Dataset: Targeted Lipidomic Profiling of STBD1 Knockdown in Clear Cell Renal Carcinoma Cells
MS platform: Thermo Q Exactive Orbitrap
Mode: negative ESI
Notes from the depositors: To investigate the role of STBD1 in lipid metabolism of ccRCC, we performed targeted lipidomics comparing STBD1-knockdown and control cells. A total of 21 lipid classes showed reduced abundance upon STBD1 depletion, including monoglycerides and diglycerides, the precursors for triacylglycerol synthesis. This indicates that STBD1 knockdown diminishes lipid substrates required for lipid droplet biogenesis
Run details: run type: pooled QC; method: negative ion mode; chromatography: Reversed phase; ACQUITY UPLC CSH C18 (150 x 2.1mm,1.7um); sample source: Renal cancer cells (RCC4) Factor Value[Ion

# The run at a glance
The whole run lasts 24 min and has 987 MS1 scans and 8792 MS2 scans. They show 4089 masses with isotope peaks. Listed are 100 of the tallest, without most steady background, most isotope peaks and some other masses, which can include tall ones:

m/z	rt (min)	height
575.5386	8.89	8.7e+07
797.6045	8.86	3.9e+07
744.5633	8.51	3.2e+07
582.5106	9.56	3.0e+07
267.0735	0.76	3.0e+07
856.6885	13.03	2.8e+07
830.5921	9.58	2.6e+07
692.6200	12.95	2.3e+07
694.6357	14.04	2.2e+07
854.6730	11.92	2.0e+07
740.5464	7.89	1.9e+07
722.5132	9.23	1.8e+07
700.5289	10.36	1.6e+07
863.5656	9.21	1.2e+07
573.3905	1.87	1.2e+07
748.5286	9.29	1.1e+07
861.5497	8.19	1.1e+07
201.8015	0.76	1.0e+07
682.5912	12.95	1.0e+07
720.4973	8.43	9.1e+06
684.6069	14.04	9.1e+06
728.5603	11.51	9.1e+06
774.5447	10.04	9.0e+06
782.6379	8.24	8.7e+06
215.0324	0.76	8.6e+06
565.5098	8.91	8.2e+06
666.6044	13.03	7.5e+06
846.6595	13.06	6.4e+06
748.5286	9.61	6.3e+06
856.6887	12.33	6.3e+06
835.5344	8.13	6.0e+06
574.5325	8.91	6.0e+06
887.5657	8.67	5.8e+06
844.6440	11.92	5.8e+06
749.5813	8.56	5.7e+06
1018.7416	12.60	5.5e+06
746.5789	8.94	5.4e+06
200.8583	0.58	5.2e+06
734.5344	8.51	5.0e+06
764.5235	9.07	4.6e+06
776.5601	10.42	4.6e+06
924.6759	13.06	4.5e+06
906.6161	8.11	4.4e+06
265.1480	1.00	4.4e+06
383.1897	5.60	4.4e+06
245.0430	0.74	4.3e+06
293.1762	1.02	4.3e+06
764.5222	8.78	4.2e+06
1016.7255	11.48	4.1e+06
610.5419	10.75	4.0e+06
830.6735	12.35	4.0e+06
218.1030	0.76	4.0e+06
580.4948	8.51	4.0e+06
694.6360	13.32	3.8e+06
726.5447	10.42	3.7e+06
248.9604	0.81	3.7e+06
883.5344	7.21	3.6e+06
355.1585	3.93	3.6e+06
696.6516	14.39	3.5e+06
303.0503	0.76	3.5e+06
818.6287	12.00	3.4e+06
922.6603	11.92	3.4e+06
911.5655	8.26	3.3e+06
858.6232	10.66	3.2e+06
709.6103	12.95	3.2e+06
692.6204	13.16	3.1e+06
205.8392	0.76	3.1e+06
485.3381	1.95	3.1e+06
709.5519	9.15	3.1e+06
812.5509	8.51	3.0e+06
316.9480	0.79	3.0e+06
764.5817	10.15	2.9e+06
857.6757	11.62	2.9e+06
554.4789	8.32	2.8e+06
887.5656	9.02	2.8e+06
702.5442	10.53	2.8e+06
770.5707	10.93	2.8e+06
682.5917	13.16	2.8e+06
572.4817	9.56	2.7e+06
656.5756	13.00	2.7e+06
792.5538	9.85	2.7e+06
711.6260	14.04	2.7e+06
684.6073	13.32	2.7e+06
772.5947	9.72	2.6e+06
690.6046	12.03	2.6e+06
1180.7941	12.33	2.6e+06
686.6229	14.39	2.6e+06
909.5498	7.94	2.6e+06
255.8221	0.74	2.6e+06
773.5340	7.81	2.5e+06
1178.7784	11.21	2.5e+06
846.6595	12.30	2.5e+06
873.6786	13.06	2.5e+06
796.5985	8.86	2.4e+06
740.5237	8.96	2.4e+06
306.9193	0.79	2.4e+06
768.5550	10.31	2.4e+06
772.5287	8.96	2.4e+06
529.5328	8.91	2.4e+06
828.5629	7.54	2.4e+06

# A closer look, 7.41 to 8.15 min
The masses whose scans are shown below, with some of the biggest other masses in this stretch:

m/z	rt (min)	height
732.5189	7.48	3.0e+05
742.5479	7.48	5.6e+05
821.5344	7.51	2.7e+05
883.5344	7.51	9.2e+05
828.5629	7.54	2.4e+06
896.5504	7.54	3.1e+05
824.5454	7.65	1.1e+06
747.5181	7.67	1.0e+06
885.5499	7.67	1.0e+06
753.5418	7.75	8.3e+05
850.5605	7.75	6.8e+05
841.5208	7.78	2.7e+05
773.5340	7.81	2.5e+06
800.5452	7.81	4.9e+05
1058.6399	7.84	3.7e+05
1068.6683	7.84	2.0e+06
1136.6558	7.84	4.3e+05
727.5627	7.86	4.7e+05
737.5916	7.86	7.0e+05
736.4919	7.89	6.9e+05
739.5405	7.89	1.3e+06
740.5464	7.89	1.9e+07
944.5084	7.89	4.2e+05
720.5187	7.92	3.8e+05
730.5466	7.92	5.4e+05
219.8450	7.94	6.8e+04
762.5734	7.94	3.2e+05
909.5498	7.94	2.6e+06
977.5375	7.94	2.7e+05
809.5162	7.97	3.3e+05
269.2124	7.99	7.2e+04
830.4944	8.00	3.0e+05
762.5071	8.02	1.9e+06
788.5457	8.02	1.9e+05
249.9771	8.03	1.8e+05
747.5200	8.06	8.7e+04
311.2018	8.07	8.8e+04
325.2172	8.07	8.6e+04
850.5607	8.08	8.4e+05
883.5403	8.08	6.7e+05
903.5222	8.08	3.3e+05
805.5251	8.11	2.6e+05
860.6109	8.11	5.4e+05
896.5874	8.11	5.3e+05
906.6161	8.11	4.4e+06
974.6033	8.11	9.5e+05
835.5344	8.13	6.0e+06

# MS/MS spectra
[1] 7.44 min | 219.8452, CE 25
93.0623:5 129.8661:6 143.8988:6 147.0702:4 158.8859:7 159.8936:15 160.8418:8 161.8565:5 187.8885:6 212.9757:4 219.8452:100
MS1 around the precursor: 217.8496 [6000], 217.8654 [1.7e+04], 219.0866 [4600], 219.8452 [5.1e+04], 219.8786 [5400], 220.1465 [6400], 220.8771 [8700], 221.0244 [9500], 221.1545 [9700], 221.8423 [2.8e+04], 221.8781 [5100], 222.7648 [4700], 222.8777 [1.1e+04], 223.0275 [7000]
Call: Likely inorganic or metal-containing ion. (p = 0.80)

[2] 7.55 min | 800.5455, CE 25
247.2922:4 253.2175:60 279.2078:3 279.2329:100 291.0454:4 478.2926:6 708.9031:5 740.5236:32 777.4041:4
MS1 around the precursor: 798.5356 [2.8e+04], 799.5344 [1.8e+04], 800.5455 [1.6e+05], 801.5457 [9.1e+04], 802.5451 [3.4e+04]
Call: phosphatidylcholine; PC 16:1_18:2; C42H78NO8P; [M+HCOO]-.
Fragment ions:
253.2175 C16H29O2-
279.2329 C18H31O2-
478.2926 C23H45NO7P-
740.5236 C41H75NO8P- (C2H4O2 lost)

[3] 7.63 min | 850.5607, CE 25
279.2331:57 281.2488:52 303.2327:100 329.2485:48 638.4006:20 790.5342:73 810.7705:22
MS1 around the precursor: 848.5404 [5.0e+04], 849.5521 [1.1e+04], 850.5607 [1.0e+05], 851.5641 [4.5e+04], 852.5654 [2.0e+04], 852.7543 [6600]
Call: Likely formula C46H80NO8P ([M+HCOO]-, ion C47H81NO10P-). (p = 0.93).
Fragment ions:
279.2331 C18H31O2-
281.2488 C18H33O2-
303.2327 C20H31O2-
329.2485 C22H33O2-

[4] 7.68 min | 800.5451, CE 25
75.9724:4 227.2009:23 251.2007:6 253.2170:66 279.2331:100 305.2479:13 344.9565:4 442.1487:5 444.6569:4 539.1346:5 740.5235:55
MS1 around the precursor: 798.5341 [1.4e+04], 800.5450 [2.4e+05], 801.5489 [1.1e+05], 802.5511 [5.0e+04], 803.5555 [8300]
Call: [M+HCOO]- of PC 16:1_18:2, C42H78NO8P (rule-based lipid annotation).
Fragment ions:
227.2009 C14H27O2-
251.2007 C16H27O2-
253.2170 C16H29O2-
279.2331 C18H31O2-
305.2479 C20H33O2-
740.5235 C41H75NO8P- (C2H4O2 lost)

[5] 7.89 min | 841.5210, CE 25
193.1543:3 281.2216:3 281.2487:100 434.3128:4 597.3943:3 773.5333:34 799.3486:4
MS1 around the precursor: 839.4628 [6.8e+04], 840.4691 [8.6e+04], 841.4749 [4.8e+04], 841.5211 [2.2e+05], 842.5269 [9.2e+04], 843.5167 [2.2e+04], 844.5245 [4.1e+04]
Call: Ion formula probably C43H79NaO12P-.
Fragment ions:
281.2487 C18H33O2-

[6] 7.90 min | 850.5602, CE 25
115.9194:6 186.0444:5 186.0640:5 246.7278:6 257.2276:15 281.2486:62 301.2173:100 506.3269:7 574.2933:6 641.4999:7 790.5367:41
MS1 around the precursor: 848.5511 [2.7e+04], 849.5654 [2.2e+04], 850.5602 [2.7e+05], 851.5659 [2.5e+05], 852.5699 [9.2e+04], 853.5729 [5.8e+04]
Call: phosphatidylcholine; PC 18:1_20:5; C46H80NO8P; [M+HCOO]-.
Fragment ions:
257.2276 C19H29-
281.2486 C18H33O2-
301.2173 C20H29O2-
790.5367 C45H77NO8P- (C2H4O2 lost)

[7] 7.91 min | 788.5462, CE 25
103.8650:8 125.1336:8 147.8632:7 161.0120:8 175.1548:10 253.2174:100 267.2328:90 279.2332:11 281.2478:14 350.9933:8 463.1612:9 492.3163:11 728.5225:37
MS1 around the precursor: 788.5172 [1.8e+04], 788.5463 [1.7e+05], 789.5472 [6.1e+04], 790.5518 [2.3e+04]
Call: The fragments point to phosphatidylcholine: PC 16:1_17:1, C41H78NO8P, [M+HCOO]-.
Fragment ions:
125.1336 C9H17-
253.2174 C16H29O2-
267.2328 C17H31O2-
279.2332 C18H31O2-
281.2478 C18H33O2-
728.5225 C40H75NO8P- (C2H4O2 lost)

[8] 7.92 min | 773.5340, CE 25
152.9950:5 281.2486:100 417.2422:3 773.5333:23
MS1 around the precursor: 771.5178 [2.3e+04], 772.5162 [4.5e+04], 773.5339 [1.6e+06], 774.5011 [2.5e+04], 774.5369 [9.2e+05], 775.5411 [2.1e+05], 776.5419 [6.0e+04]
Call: PG 18:1_18:1, C42H79O10P, [M-H]-; phosphatidylglycerol (or its isomer BMP) by its class-specific fragments. Chain lengths come from the fragments; sn-positions and double-bond positions are open.
Fragment ions:
152.9950 C3H6O5P-
281.2486 C18H33O2-
773.5333 C42H78O10P- (precursor)

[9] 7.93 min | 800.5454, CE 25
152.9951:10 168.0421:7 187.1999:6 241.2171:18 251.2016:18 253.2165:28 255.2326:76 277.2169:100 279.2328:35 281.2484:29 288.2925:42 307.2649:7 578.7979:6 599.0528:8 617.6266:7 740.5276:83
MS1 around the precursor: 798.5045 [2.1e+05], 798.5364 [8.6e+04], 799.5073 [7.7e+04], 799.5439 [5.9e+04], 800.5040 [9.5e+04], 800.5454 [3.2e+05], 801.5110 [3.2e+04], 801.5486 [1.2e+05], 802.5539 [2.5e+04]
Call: PC 34:3, C42H78NO8P, [M+HCOO]-; phosphatidylcholine by its class-specific fragments. Sum composition; the individual chains are not resolved.
Fragment ions:
152.9951 C3H6O5P-
168.0421 C4H11NO4P-
241.2171 C15H29O2-
251.2016 C16H27O2-
253.2165 C16H29O2-
255.2326 C16H31O2-
277.2169 C18H29O2-
279.2328 C18H31O2-
281.2484 C18H33O2-
307.2649 C20H35O2-

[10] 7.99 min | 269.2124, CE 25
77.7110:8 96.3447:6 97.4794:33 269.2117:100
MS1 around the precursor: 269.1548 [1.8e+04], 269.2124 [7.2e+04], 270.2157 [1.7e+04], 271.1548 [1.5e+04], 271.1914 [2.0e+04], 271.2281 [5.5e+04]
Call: Ion formula C16H29O3-; adduct and structure open. A better scan would help confirm this.

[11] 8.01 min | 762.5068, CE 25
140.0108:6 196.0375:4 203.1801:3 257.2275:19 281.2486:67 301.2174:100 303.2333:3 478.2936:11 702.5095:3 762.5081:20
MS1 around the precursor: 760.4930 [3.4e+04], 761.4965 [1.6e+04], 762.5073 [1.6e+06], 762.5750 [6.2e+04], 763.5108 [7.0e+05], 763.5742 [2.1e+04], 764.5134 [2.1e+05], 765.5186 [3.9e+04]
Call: Level 3: PE 18:1_20:5 | C43H74NO8P | [M-H]-.
Fragment ions:
140.0108 C2H7NO4P-
196.0375 C5H11NO5P-
257.2275 C19H29-
281.2486 C18H33O2-
301.2174 C20H29O2-
478.2936 C23H45NO7P-
762.5081 C43H73NO8P- (precursor)

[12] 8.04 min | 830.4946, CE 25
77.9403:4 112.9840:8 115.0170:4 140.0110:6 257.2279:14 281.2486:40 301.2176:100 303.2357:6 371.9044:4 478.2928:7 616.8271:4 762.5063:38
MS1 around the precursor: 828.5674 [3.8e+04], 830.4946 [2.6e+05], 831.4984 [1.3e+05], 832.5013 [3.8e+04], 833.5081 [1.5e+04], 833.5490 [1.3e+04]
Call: Elutes with scan 11, and the two masses fit one molecule, C43H74NO8P, as [M-H]- there and [M-H+HCOONa]- here. Likely the lipid PE 38:6 (C43H74NO8P, [M-H+HCOONa]-). This ion alone may not settle the call. (p = 0.79).
Fragment ions:
257.2279 C19H29-
281.2486 C18H33O2-
301.2176 C20H29O2-

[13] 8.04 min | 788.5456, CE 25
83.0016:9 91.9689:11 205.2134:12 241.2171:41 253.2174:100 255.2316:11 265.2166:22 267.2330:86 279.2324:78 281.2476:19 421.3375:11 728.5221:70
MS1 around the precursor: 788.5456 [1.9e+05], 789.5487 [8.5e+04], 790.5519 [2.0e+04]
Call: Lipid: PC 33:2 (C41H78NO8P, [M+HCOO]-).
Fragment ions:
241.2171 C15H29O2-
253.2174 C16H29O2-
265.2166 C17H29O2-
267.2330 C17H31O2-
279.2324 C18H31O2-
281.2476 C18H33O2-
728.5221 C40H75NO8P- (C2H4O2 lost)

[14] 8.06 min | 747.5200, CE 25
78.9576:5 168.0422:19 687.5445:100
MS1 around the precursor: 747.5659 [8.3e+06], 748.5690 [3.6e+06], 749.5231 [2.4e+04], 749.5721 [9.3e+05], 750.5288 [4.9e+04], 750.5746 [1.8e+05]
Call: Ion formula C40H76O10P-; adduct and structure open. A better scan would help confirm this. The spectrum may be mixed.

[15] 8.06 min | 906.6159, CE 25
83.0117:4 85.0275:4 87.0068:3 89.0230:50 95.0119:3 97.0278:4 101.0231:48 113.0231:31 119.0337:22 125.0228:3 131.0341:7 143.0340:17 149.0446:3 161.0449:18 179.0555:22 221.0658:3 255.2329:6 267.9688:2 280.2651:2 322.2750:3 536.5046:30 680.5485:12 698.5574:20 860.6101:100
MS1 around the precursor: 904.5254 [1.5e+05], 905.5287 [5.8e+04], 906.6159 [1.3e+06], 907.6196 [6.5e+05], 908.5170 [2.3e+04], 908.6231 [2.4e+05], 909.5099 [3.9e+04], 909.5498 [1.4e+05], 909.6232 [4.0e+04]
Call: Ion formula C47H88NO15-; adduct and structure open. (p = 0.97).
Fragment ions:
131.0341 C5H7O4-
143.0340 C6H7O4-
161.0449 C6H9O5-
179.0555 C6H11O6-
255.2329 C16H31O2-
536.5046 C34H66NO3-
680.5485 C40H74NO7-
698.5574 C40H76NO8-
860.6101 C46H86NO13- (CH2O2 lost)

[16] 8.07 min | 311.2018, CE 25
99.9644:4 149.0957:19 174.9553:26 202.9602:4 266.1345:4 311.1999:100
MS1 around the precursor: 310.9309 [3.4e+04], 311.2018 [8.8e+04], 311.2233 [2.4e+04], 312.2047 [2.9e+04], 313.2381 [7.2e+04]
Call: Ion formula probably C21H27O2-. A better scan would help confirm this.

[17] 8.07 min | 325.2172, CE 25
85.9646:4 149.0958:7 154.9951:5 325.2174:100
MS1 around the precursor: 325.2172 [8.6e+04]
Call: Ion formula C22H29O2-; adduct and structure open. A better scan would help confirm this.

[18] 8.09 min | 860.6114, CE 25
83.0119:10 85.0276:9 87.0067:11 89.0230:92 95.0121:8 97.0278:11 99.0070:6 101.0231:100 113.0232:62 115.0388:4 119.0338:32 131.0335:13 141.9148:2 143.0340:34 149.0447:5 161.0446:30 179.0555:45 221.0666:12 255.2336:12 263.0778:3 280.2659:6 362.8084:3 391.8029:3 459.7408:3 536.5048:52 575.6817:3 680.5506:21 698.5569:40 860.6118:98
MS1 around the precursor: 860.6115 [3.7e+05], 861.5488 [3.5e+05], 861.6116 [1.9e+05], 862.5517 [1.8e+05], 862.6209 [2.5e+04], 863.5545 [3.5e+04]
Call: Appears at about the same time as scan 15, and the two masses fit one molecule, C46H87NO13, as [M+HCOO]- there and [M-H]- here. So this ion is probably C46H86NO13-.

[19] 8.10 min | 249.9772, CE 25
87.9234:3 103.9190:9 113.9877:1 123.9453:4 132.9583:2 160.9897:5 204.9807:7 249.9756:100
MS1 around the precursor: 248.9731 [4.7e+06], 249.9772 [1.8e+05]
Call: Likely inorganic or metal-containing ion. (p = 0.80)

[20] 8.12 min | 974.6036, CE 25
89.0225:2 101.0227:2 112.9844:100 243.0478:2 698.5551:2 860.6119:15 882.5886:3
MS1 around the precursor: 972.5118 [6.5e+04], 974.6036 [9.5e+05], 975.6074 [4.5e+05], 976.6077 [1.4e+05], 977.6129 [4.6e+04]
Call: Appears at about the same time as scan 15, and the two masses fit one molecule, C46H87NO13, as [M+HCOO]- there and [M+HCOO+HCOONa]- here. From this scan alone: Ion formula probably C48H87F3NO15-. This ion alone may not settle the call.

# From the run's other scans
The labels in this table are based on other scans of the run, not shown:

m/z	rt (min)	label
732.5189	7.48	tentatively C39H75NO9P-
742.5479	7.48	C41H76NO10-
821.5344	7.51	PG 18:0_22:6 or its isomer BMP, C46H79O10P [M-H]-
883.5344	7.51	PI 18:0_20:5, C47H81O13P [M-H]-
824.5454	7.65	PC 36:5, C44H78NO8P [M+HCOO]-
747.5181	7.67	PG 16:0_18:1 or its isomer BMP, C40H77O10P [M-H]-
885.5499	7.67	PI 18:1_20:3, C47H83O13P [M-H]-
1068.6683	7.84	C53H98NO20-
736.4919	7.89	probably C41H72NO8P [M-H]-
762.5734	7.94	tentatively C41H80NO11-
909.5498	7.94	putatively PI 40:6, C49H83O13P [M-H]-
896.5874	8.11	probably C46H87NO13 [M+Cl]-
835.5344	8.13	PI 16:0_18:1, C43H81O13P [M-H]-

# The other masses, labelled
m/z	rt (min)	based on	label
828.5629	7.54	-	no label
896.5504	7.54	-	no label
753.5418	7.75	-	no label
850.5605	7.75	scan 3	probably C46H80NO8P [M+HCOO]-
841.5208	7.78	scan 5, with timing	probably [M-H+HCOONa]- of the molecule that gives 773.5340 (PG 18:1_18:1 or its isomer BMP)
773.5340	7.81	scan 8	PG 18:1_18:1 or its isomer BMP, C42H79O10P [M-H]-
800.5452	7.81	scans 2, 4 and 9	PC 16:1_18:2, C42H78NO8P [M+HCOO]-
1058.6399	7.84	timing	probably [M+Cl]- of the molecule that gives 1068.6683 (C52H97NO18)
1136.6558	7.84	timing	probably [M+HCOO+HCOONa]- of the molecule that gives 1068.6683 (C52H97NO18)
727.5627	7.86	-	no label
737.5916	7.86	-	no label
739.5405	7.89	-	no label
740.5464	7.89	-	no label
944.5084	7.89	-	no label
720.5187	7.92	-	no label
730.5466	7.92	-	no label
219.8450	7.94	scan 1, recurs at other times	probably an inorganic or metal-containing ion (perhaps background, or a peak's tail)
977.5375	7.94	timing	probably [M-H+HCOONa]- of the molecule that gives 909.5498 (putatively PI 40:6)
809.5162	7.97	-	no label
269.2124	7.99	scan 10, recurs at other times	probably C16H29O3- (perhaps background, or a peak's tail)
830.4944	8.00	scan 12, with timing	probably [M-H+HCOONa]- of the molecule that gives 762.5071 (PE 18:1_20:5)
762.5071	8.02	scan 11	PE 18:1_20:5, C43H74NO8P [M-H]-
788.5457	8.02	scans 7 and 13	PC 16:1_17:1, C41H78NO8P [M+HCOO]-
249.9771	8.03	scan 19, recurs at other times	probably an inorganic or metal-containing ion (perhaps background, or a peak's tail)
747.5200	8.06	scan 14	probably C40H76O10P- (the spectrum may be mixed)
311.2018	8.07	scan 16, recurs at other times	tentatively C21H27O2- (perhaps background, or a peak's tail)
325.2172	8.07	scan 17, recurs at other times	probably C22H29O2- (perhaps background, or a peak's tail)
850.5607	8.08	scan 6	PC 18:1_20:5, C46H80NO8P [M+HCOO]-
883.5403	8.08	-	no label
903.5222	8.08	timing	probably [M-H+HCOONa]- of the molecule that gives 835.5344 (PI 16:0_18:1)
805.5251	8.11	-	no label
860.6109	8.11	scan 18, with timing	probably [M-H]- of the molecule that gives 896.5874 (C46H87NO13)
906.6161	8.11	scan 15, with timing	probably [M+HCOO]- of the molecule that gives 896.5874 (C46H87NO13)
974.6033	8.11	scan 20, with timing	probably [M+CF3COO]- of the molecule that gives 896.5874 (C46H87NO13)

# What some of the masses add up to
- At 7.81 min, 2 masses probably come from one molecule, PG 18:1_18:1 or its isomer BMP (C42H79O10P): 773.5340 [M-H]- and 841.5208 [M-H+HCOONa]-.
- At 7.84 min, 3 masses probably come from one molecule, C52H97NO18: 1068.6683 [M+HCOO]-, 1058.6399 [M+Cl]- and 1136.6558 [M+HCOO+HCOONa]-.
- At 7.94 min, 2 masses probably come from one molecule, putatively PI 40:6 (C49H83O13P): 909.5498 [M-H]- and 977.5375 [M-H+HCOONa]-.
- At 8.02 min, 2 masses probably come from one molecule, PE 18:1_20:5 (C43H74NO8P): 762.5071 [M-H]- and 830.4944 [M-H+HCOONa]-.
- At 8.11 min, 4 masses probably come from one molecule, C46H87NO13: 896.5874 [M+Cl]-, 860.6109 [M-H]-, 906.6161 [M+HCOO]- and 974.6033 [M+CF3COO]-.
- At 8.13 min, 2 masses probably come from one molecule, PI 16:0_18:1 (C43H81O13P): 835.5344 [M-H]- and 903.5222 [M-H+HCOONa]-.